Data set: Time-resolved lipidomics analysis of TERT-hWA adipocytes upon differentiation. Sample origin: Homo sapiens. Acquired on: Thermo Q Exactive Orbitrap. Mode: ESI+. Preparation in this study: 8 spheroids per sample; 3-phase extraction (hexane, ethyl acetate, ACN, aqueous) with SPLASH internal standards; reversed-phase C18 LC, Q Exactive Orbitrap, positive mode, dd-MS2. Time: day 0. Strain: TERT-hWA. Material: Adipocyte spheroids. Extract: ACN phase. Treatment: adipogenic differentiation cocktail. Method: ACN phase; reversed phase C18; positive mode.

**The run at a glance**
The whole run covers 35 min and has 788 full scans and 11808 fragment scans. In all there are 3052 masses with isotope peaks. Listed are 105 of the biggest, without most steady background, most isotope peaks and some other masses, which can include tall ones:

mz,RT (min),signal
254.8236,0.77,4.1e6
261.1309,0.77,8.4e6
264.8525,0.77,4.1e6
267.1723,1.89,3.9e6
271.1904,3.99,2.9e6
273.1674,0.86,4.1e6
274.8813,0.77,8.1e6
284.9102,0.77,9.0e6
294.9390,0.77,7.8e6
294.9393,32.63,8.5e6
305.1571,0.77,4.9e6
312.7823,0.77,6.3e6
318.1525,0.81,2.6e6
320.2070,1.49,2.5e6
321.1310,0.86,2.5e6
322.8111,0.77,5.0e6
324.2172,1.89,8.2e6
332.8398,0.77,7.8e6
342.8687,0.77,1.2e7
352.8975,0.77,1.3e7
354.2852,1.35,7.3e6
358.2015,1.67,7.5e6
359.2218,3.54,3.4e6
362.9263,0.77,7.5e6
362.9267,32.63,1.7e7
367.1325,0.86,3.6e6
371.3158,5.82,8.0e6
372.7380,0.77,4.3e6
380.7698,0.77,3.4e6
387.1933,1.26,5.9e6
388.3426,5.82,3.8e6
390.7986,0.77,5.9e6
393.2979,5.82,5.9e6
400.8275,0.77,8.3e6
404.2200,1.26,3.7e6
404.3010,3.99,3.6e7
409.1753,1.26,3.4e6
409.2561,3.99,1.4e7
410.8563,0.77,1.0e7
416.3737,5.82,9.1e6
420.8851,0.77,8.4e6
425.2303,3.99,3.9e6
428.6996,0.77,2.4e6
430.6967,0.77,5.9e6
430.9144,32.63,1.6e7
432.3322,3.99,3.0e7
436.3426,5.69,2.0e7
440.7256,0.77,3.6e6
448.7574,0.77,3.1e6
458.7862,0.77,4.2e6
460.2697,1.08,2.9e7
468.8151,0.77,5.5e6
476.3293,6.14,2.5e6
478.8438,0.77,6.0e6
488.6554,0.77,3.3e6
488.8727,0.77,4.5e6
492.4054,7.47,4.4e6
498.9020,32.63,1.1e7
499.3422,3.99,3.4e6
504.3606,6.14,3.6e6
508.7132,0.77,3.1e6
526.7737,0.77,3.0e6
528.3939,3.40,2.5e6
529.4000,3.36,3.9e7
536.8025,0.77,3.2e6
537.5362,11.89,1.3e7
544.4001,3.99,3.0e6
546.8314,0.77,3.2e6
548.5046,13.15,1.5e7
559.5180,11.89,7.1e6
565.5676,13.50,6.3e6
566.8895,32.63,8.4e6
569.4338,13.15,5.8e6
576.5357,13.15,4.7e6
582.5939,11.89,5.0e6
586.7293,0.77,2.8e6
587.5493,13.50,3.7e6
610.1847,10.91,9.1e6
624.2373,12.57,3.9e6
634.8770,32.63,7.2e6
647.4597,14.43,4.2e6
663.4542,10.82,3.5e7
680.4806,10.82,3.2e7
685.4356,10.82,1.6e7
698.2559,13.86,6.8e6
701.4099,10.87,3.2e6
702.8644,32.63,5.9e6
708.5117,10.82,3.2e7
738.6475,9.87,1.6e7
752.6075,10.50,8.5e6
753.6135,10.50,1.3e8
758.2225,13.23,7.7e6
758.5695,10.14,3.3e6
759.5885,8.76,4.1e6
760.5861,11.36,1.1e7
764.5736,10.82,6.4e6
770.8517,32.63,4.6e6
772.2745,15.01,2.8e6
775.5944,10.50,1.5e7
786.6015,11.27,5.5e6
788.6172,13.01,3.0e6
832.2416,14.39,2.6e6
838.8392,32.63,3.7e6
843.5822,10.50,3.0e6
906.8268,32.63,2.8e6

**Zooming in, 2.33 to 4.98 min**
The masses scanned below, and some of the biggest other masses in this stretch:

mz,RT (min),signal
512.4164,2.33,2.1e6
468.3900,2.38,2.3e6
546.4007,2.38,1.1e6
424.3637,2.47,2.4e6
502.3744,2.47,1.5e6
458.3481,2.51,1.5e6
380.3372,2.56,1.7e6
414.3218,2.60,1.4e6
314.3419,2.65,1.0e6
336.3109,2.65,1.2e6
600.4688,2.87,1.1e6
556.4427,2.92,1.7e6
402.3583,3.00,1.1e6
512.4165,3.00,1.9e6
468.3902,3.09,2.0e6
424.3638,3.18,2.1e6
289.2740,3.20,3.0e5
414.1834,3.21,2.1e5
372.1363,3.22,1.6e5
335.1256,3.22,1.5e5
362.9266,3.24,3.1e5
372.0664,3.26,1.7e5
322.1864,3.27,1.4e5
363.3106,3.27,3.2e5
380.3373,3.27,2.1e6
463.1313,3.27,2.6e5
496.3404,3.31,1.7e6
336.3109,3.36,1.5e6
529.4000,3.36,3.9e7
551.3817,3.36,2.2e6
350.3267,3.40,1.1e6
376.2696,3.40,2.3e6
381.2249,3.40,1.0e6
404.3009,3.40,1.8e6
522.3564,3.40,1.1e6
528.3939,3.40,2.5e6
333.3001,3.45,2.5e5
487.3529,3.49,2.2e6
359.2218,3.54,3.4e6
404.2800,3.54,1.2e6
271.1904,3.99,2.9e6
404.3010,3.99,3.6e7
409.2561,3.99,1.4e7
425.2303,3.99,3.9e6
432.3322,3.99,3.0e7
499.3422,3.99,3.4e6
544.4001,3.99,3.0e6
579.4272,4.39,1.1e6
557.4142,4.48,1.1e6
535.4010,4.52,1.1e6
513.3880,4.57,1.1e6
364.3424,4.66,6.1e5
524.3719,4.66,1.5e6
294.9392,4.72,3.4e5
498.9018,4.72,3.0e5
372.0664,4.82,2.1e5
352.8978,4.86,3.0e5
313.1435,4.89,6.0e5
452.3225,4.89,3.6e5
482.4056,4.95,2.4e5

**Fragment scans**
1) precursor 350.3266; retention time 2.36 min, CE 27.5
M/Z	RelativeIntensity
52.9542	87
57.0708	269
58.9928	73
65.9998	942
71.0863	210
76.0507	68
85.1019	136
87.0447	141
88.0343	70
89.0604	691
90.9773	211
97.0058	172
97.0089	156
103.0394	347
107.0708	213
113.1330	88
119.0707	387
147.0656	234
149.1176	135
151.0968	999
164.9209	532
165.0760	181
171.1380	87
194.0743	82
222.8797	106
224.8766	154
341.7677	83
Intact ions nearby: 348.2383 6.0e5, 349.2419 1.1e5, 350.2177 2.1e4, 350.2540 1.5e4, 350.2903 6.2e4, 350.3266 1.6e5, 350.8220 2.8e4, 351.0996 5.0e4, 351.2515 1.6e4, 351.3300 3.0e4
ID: Tentatively 2-[2-(2-tridecoxyethoxy)ethoxy]ethanol, CCCCCCCCCCCCCOCCOCCOCCO or a related isomer (C19H40O4, [M+NH4]+). Confidence 0.59. The spectrum may be mixed.
Fragment ions: 171.1380 C10H19O2+ | 151.0968 C6H15O4+ (C13H29N lost) | 149.1176 C7H17O3+ | 119.0707 C5H11O3+ | 113.1330 C8H17+ | 107.0708 C4H11O3+ | 103.0394 C4H7O3+ | 87.0447 C4H7O2+ | 85.1019 C6H13+ | 71.0863 C5H11+ | 57.0708 C4H9+

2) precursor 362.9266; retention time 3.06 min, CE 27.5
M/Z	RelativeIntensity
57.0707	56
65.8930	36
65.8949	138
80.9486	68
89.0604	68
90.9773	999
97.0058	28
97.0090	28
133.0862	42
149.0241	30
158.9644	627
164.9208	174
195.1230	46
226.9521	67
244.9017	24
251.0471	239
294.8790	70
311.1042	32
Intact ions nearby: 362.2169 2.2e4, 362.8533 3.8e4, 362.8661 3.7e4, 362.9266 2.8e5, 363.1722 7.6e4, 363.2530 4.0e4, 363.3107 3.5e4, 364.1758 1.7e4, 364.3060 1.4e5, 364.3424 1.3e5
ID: Reads as salt cluster ion. Confidence 0.94.

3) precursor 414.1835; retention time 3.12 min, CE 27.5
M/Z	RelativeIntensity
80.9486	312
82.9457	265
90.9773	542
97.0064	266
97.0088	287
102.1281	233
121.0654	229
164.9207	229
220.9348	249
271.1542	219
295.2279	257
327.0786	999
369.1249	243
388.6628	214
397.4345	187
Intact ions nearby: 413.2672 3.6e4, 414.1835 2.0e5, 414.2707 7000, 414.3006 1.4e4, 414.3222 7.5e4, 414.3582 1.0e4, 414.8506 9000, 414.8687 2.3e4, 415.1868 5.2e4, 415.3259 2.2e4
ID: Small ions: 121.0654 C8H9O+, 102.1281 C6H16N+.

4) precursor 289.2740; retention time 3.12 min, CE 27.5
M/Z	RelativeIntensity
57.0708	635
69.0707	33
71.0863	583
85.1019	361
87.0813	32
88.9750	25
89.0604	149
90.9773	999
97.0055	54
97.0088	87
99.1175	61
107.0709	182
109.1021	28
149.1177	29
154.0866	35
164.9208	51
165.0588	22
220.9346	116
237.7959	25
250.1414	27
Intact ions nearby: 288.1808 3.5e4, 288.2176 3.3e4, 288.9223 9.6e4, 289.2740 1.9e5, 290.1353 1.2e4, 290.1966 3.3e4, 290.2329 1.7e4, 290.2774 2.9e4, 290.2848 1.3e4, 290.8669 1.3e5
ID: Likely formula C17H36O3 ([M+H]+, ion C17H37O3+). Confidence 0.97. Class: Organooxygen compounds.
Fragment ions: 107.0709 C4H11O3+ (C13H26 lost) | 99.1175 C7H15+ (C10H22O3 lost) | 85.1019 C6H13+ | 71.0863 C5H11+ | 57.0708 C4H9+

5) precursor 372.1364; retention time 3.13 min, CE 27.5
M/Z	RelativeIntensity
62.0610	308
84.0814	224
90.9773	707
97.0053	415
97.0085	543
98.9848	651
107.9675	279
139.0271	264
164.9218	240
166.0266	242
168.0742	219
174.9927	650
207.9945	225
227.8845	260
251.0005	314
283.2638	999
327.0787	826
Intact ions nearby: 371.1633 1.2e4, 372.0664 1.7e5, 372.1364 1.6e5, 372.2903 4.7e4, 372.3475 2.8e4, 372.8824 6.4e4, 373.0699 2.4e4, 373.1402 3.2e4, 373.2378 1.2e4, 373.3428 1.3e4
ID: Losses from the precursor: C2H7N to 327.0787. Small ions: 84.0814 C5H10N+. Often a marker: 84.0814 (lysine or pipecolate immonium); isomers are possible. The spectrum may be mixed.

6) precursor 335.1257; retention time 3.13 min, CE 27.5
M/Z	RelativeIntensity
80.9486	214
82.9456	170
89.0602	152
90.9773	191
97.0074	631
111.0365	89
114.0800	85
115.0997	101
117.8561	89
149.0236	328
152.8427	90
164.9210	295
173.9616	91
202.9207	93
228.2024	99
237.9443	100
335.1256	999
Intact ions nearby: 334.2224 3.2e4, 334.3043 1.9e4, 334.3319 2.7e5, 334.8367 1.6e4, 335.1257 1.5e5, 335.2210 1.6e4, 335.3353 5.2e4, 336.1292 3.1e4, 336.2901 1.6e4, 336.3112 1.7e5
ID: Composition C19H20NaO4+; not identified further. This ion alone may not settle the call.

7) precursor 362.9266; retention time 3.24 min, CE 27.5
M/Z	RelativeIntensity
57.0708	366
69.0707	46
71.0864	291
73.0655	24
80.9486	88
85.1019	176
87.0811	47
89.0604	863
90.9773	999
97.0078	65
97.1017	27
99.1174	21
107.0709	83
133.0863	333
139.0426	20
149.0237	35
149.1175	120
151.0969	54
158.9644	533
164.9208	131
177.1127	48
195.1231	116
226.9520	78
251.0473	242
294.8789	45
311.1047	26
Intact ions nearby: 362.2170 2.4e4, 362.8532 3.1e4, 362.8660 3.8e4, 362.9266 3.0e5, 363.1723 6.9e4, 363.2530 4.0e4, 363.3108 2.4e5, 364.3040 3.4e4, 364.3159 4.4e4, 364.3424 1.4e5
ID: Reads as salt cluster ion. Confidence 0.94. The spectrum may be mixed.

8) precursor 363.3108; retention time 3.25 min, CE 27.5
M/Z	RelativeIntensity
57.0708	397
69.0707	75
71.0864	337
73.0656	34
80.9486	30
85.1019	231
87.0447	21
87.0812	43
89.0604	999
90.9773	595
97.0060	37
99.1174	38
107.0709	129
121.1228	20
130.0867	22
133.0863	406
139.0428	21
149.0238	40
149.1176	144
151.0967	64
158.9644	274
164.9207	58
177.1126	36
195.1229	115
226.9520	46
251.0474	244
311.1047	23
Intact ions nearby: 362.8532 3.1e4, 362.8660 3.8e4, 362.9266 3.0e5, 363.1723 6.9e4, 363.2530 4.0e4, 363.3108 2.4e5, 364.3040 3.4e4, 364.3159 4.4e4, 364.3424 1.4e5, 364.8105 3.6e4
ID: Tentatively 3,6,9,12-Tetraoxatetracosan-1-ol, CCCCCCCCCCCCOCCOCCOCCOCCO or a related isomer (C20H42O5, [M+H]+). Confidence 0.58. Class: Organooxygen compounds. The spectrum may be mixed.
Fragment ions: 195.1229 C8H19O5+ (C12H24 lost) | 151.0967 C6H15O4+ | 149.1176 C7H17O3+ | 107.0709 C4H11O3+ | 87.0812 C5H11O+ | 85.1019 C6H13+ | 71.0864 C5H11+ | 69.0707 C5H9+ | 57.0708 C4H9+

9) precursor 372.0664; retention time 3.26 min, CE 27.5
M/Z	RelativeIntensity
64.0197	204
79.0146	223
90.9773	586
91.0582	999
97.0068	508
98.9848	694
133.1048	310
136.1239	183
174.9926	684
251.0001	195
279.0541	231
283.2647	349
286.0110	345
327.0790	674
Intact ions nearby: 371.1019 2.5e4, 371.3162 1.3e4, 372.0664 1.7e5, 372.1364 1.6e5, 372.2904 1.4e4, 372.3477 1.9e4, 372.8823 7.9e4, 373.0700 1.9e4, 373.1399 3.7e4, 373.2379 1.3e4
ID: Reads as inorganic or metal-containing ion. A better scan would help confirm this. Confidence 0.78. The spectrum may be mixed.

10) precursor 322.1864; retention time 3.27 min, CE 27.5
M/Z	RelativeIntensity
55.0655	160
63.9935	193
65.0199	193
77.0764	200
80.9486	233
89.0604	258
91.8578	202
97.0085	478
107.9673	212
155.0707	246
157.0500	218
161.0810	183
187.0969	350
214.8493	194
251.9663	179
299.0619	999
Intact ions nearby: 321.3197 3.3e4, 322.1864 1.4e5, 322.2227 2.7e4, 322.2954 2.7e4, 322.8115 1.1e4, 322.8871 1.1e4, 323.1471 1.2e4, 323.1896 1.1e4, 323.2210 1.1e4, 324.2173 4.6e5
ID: Small ions: 161.0810 C7H13O4+, 89.0604 C4H9O2+. Often a marker: 89.0604 (polyethylene glycol unit); isomers are possible.

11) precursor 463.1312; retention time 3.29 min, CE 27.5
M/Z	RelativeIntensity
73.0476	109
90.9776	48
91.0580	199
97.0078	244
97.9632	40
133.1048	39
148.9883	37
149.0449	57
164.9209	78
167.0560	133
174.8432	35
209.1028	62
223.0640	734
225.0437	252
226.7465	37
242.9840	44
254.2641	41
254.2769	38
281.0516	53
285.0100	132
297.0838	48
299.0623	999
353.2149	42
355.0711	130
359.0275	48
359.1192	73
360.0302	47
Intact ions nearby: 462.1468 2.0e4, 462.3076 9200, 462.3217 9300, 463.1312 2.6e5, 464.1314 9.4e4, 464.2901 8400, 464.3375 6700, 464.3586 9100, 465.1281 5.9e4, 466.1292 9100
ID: Reads as siloxane background ion. Confidence 0.78.

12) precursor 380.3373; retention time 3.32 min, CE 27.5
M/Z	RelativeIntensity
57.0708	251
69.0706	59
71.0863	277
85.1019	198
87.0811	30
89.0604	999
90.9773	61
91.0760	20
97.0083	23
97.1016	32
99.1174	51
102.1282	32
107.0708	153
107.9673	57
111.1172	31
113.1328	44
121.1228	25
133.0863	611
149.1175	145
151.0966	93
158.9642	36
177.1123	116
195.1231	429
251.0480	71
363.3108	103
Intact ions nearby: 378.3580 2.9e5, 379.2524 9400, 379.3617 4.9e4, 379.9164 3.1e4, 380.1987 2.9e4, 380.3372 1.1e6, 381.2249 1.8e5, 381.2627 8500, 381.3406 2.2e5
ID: Elutes with scan 8, and together they fit one molecule, C20H42O5, as [M+H]+ there and [M+NH4]+ here. Likely 3,6,9,12-Tetraoxatetracosan-1-ol, CCCCCCCCCCCCOCCOCCOCCOCCO or a close isomer (C20H42O5, [M+NH4]+). Confidence 0.79. Class: Organooxygen compounds.
Fragment ions: 363.3108 C20H43O5+ (NH3 lost) | 195.1231 C8H19O5+ (C12H27N lost) | 151.0966 C6H15O4+ | 149.1175 C7H17O3+ | 113.1328 C8H17+ | 107.0708 C4H11O3+ | 99.1174 C7H15+ | 85.1019 C6H13+ | 71.0863 C5H11+ | 69.0706 C5H9+ | 57.0708 C4H9+

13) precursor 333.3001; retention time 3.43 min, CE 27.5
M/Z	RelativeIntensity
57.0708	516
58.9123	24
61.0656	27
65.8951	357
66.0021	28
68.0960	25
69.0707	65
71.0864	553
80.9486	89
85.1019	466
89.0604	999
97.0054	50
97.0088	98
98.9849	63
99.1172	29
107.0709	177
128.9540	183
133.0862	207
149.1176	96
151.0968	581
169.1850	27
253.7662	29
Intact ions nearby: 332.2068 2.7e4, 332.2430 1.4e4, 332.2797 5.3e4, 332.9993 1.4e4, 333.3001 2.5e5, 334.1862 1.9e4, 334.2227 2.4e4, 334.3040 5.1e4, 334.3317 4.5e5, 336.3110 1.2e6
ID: This mass peaks at the same time as that of scan 1, and together they fit one molecule, C19H40O4, as [M+NH4]+ there and [M+H]+ here. Tentatively 2-[2-(2-tridecoxyethoxy)ethoxy]ethanol, CCCCCCCCCCCCCOCCOCCOCCO or a related isomer (C19H40O4, [M+H]+). Confidence 0.62. Class: Organooxygen compounds.
Fragment ions: 151.0968 C6H15O4+ (C13H26 lost) | 149.1176 C7H17O3+ (C12H24O lost) | 107.0709 C4H11O3+ | 85.1019 C6H13+ | 71.0864 C5H11+ | 69.0707 C5H9+ | 57.0708 C4H9+

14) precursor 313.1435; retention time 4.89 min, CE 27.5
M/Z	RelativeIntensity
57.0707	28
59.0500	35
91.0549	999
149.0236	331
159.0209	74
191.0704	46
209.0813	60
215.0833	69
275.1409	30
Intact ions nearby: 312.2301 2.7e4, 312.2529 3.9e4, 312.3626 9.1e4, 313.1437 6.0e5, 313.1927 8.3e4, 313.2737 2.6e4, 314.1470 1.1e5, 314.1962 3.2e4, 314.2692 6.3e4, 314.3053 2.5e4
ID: Likely Benzyl butyl phthalate, CCCCOC(=O)c1ccccc1C(=O)OCc1ccccc1 or a close isomer (C19H20O4, [M+H]+). Confidence 0.83. Class: Benzene and substituted derivatives.
Fragment ions: 209.0813 C11H13O4+ (C8H8 lost) | 191.0704 C11H11O3+ (C8H10O lost) | 149.0236 C8H5O3+ (C11H16O lost) | 91.0549 C7H7+

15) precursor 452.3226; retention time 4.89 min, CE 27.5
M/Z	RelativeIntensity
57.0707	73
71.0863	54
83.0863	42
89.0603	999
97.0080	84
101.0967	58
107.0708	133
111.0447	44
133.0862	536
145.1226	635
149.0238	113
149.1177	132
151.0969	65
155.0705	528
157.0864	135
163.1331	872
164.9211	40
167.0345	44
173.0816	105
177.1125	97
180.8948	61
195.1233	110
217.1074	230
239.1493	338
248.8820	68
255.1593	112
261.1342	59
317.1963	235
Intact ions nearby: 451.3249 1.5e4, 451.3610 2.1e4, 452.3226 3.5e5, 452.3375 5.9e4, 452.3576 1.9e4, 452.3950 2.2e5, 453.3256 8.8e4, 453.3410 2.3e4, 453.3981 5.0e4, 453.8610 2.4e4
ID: [M+NH4]+ of C22H42O8, probably Bis[2-(2-butoxyethoxy)ethyl] hexandioate, CCCCOCCOCCOC(=O)CCCCC(=O)OCCOCCOCCCC. Confidence 0.71.
Chance of each structure for C22H42O8 [M+NH4]+: Bis[2-(2-butoxyethoxy)ethyl] hexandioate, CCCCOCCOCCOC(=O)CCCCC(=O)OCCOCCOCCCC 0.71 | not listed 0.29
Fragment ions: 239.1493 C10H23O6+ | 217.1074 C10H17O5+ | 195.1233 C8H19O5+ | 177.1125 C8H17O4+ | 173.0816 C8H13O4+ | 167.0345 C8H7O4+ | 163.1331 C8H19O3+ (*OCCOCCOCCCC) | 157.0864 C8H13O3+ | 155.0705 C8H11O3+ | 151.0969 C6H15O4+ | 149.1177 C7H17O3+ | 149.0238 C8H5O3+ | 145.1226 C8H17O2+ (*CCOCCOCCCC) | 133.0862 C6H13O3+ | 111.0447 C6H7O2+ | 107.0708 C4H11O3+ | 101.0967 C6H13O+ (*CCOCCCC) | 89.0603 C4H9O2+ | 83.0863 C6H11+ | 71.0863 C5H11+ | 57.0707 C4H9+ (*CCCC)

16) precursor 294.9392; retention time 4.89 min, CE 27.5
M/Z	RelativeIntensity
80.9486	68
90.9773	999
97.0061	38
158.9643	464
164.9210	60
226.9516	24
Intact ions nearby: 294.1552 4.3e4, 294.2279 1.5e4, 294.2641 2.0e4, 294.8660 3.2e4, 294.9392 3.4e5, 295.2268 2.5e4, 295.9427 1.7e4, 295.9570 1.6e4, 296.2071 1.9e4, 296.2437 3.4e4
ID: Reads as salt cluster ion. Confidence 0.80.

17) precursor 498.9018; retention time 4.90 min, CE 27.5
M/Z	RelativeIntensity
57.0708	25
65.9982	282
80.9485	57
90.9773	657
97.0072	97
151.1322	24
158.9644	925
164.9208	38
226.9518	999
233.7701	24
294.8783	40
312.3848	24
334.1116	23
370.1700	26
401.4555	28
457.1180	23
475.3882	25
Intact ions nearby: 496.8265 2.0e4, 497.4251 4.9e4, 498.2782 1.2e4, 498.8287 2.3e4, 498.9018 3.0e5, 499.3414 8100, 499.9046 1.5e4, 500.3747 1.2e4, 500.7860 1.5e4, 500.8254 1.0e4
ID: Reads as salt cluster ion. Confidence 0.96.

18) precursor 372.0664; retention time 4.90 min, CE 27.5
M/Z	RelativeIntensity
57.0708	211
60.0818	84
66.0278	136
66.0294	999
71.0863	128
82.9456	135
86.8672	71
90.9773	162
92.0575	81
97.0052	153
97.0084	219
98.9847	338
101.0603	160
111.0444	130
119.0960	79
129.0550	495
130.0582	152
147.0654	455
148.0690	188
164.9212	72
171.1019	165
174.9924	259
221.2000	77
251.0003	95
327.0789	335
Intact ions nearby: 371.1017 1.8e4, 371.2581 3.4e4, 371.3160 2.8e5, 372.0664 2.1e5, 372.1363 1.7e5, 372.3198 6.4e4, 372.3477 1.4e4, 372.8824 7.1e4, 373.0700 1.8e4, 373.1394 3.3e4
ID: Small ions: 171.1019 C9H15O3+, 147.0654 C6H11O4+, 129.0550 C6H9O3+, 111.0444 C6H7O2+, 101.0603 C5H9O2+. The spectrum may be mixed.

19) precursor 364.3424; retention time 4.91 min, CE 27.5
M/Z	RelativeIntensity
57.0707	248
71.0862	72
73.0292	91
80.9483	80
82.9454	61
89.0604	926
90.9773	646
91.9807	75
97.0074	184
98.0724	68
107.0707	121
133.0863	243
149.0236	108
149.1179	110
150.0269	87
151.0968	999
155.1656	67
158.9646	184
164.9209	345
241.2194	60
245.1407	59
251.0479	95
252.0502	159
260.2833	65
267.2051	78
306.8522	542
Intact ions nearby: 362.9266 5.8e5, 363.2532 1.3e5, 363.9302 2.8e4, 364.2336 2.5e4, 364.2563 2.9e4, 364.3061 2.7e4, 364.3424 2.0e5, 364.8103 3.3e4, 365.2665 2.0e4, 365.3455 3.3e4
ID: Tentatively 2-[2-(2-tetradecoxyethoxy)ethoxy]ethanol, CCCCCCCCCCCCCCOCCOCCOCCO or a related isomer (C20H42O4, [M+NH4]+). Confidence 0.60.
Fragment ions: 151.0968 C6H15O4+ | 149.1179 C7H17O3+ | 107.0707 C4H11O3+ | 73.0292 C3H5O2+ | 71.0862 C5H11+ | 57.0707 C4H9+

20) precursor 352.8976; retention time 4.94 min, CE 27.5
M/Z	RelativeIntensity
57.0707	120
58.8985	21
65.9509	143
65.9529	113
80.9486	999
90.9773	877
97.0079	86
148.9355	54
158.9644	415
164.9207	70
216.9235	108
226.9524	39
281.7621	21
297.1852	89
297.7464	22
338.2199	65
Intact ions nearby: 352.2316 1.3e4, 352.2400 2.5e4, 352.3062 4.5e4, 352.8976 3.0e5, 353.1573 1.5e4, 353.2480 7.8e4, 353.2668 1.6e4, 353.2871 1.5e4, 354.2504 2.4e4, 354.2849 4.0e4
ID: Reads as inorganic or metal-containing ion. Confidence 0.80.

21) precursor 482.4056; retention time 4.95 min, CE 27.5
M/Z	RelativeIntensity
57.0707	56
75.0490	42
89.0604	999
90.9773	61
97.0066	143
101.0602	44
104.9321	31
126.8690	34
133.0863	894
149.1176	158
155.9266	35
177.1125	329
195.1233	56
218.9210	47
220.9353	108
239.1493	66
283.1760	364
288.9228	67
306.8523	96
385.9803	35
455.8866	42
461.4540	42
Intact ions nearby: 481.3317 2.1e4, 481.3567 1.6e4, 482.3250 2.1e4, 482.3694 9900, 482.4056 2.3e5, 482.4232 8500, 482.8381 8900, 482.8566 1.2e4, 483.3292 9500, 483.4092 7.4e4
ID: Likely formula C25H52O7 ([M+NH4]+, ion C25H56NO7+). Confidence 0.88. Class: Organooxygen compounds.
Chance of each structure for C25H52O7 [M+NH4]+: CCCCCCCCCCCCCOCCOCCOCCOCCOCCOCCO 0.27 | CCCCCCCCCCCC(C)OCCOCCOCCOCCOCCOCCO (in silico) 0.08 | not listed 0.65
Fragment ions: 283.1760 C12H27O7+ (C13H29N lost) | 239.1493 C10H23O6+ | 195.1233 C8H19O5+ | 149.1176 C7H17O3+ | 101.0602 C5H9O2+ | 57.0707 C4H9+

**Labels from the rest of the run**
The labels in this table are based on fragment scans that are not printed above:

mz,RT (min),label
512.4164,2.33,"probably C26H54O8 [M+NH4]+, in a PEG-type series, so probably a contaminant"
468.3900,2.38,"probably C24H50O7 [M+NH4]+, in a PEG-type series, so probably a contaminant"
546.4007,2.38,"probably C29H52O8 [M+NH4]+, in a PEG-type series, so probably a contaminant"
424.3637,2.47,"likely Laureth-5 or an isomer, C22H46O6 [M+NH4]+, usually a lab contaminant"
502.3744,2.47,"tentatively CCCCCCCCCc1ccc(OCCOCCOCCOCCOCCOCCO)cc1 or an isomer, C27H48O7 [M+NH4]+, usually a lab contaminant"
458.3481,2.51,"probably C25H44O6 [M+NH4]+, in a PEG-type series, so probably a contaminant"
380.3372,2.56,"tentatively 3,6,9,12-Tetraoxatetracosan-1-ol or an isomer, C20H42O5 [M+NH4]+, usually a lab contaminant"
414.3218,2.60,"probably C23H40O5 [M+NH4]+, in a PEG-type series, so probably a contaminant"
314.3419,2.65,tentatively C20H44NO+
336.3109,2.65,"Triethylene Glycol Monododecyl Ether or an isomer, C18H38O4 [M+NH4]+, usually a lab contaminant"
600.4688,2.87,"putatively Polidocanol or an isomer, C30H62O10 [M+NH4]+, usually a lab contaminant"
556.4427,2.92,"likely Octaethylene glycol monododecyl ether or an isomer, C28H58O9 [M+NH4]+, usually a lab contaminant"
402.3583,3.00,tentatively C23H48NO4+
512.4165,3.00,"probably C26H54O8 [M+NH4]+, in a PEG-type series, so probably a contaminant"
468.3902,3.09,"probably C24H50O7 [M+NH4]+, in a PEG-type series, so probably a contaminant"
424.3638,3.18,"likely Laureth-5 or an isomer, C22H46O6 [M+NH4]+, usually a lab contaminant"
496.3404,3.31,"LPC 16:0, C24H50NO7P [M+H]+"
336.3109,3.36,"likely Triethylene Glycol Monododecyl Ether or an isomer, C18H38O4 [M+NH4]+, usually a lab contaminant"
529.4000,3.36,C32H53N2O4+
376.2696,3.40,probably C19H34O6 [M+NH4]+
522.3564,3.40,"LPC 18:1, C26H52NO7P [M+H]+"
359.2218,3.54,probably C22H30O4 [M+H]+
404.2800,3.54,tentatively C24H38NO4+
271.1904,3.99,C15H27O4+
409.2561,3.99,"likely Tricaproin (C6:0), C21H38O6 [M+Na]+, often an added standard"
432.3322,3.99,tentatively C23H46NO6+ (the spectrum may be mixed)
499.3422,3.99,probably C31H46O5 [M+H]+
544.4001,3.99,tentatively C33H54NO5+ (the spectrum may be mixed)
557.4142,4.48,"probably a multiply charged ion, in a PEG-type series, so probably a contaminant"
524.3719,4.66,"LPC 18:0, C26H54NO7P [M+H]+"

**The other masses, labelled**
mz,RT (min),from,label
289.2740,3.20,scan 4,probably C17H36O3 [M+H]+
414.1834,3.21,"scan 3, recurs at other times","unassigned (perhaps background, or a peak's tail)"
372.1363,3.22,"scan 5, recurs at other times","unassigned (perhaps background, or a peak's tail)"
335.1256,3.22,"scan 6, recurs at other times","probably C19H20NaO4+ (perhaps background, or a peak's tail)"
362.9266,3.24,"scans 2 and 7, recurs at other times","probably a salt cluster ion (perhaps background, or a peak's tail)"
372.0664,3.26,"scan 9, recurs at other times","probably an inorganic or metal-containing ion (perhaps background, or a peak's tail)"
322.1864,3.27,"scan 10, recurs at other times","unassigned (perhaps background, or a peak's tail)"
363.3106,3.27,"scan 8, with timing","probably [M+H]+ of the molecule that gives 380.3373 (likely 3,6,9,12-Tetraoxatetracosan-1-ol or an isomer), usually a lab contaminant"
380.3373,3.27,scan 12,"likely 3,6,9,12-Tetraoxatetracosan-1-ol or an isomer, C20H42O5 [M+NH4]+, usually a lab contaminant"
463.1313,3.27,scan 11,probably a siloxane background ion
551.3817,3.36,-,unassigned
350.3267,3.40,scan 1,"tentatively 2-[2-(2-tridecoxyethoxy)ethoxy]ethanol or an isomer, C19H40O4 [M+NH4]+ (the spectrum may be mixed), usually a lab contaminant"
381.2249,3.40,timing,probably [M+Na]+ of the molecule that gives 376.2696 (C19H34O6)
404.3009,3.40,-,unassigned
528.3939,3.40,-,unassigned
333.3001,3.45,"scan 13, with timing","probably [M+H]+ of the molecule that gives 350.3267 (tentatively 2-[2-(2-tridecoxyethoxy)ethoxy]ethanol or an isomer), usually a lab contaminant"
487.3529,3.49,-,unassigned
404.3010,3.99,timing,"probably [M+NH4]+ of the molecule that gives 409.2561 (likely Tricaproin (C6:0)), often an added standard"
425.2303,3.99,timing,"probably [M+K]+ of the molecule that gives 409.2561 (likely Tricaproin (C6:0)), often an added standard"
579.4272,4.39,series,"probably an ethoxylated polymer, in a series 44.026 Da apart in neutral mass"
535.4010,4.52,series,"probably an ethoxylated polymer, in a series 44.026 Da apart in neutral mass"
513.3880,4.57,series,"probably an ethoxylated polymer, in a series 44.026 Da apart in neutral mass"
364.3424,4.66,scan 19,"tentatively 2-[2-(2-tetradecoxyethoxy)ethoxy]ethanol or an isomer, C20H42O4 [M+NH4]+, usually a lab contaminant"
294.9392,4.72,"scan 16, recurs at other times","probably a salt cluster ion (perhaps background, or a peak's tail)"
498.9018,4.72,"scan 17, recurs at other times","probably a salt cluster ion (perhaps background, or a peak's tail)"
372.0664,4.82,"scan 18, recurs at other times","unassigned (perhaps background, or a peak's tail)"
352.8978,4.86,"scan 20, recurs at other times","probably an inorganic or metal-containing ion (perhaps background, or a peak's tail)"
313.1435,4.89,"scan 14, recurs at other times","likely Benzyl butyl phthalate or an isomer, C19H20O4 [M+H]+, usually a lab contaminant (perhaps background, or a peak's tail)"
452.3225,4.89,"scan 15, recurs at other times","likely Bis[2-(2-butoxyethoxy)ethyl] hexandioate, C22H42O8 [M+NH4]+, usually a lab contaminant (perhaps background, or a peak's tail)"
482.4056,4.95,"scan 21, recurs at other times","probably C25H52O7 [M+NH4]+ (perhaps background, or a peak's tail)"

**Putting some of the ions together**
- At 3.27 min, 2 masses probably come from one molecule, likely 3,6,9,12-Tetraoxatetracosan-1-ol or an isomer (C20H42O5), usually a lab contaminant: 380.3373 [M+NH4]+ and 363.3106 [M+H]+.
- At 3.40 min, 2 masses probably come from one molecule, tentatively 2-[2-(2-tridecoxyethoxy)ethoxy]ethanol or an isomer (C19H40O4), usually a lab contaminant: 350.3267 [M+NH4]+ and 333.3001 [M+H]+.
- At 3.40 min, 2 masses probably come from one molecule, C19H34O6: 376.2696 [M+NH4]+ and 381.2249 [M+Na]+.
- At 3.99 min, 3 masses probably come from one molecule, likely Tricaproin (C6:0) (C21H38O6), often an added standard: 409.2561 [M+Na]+, 404.3010 [M+NH4]+ and 425.2303 [M+K]+.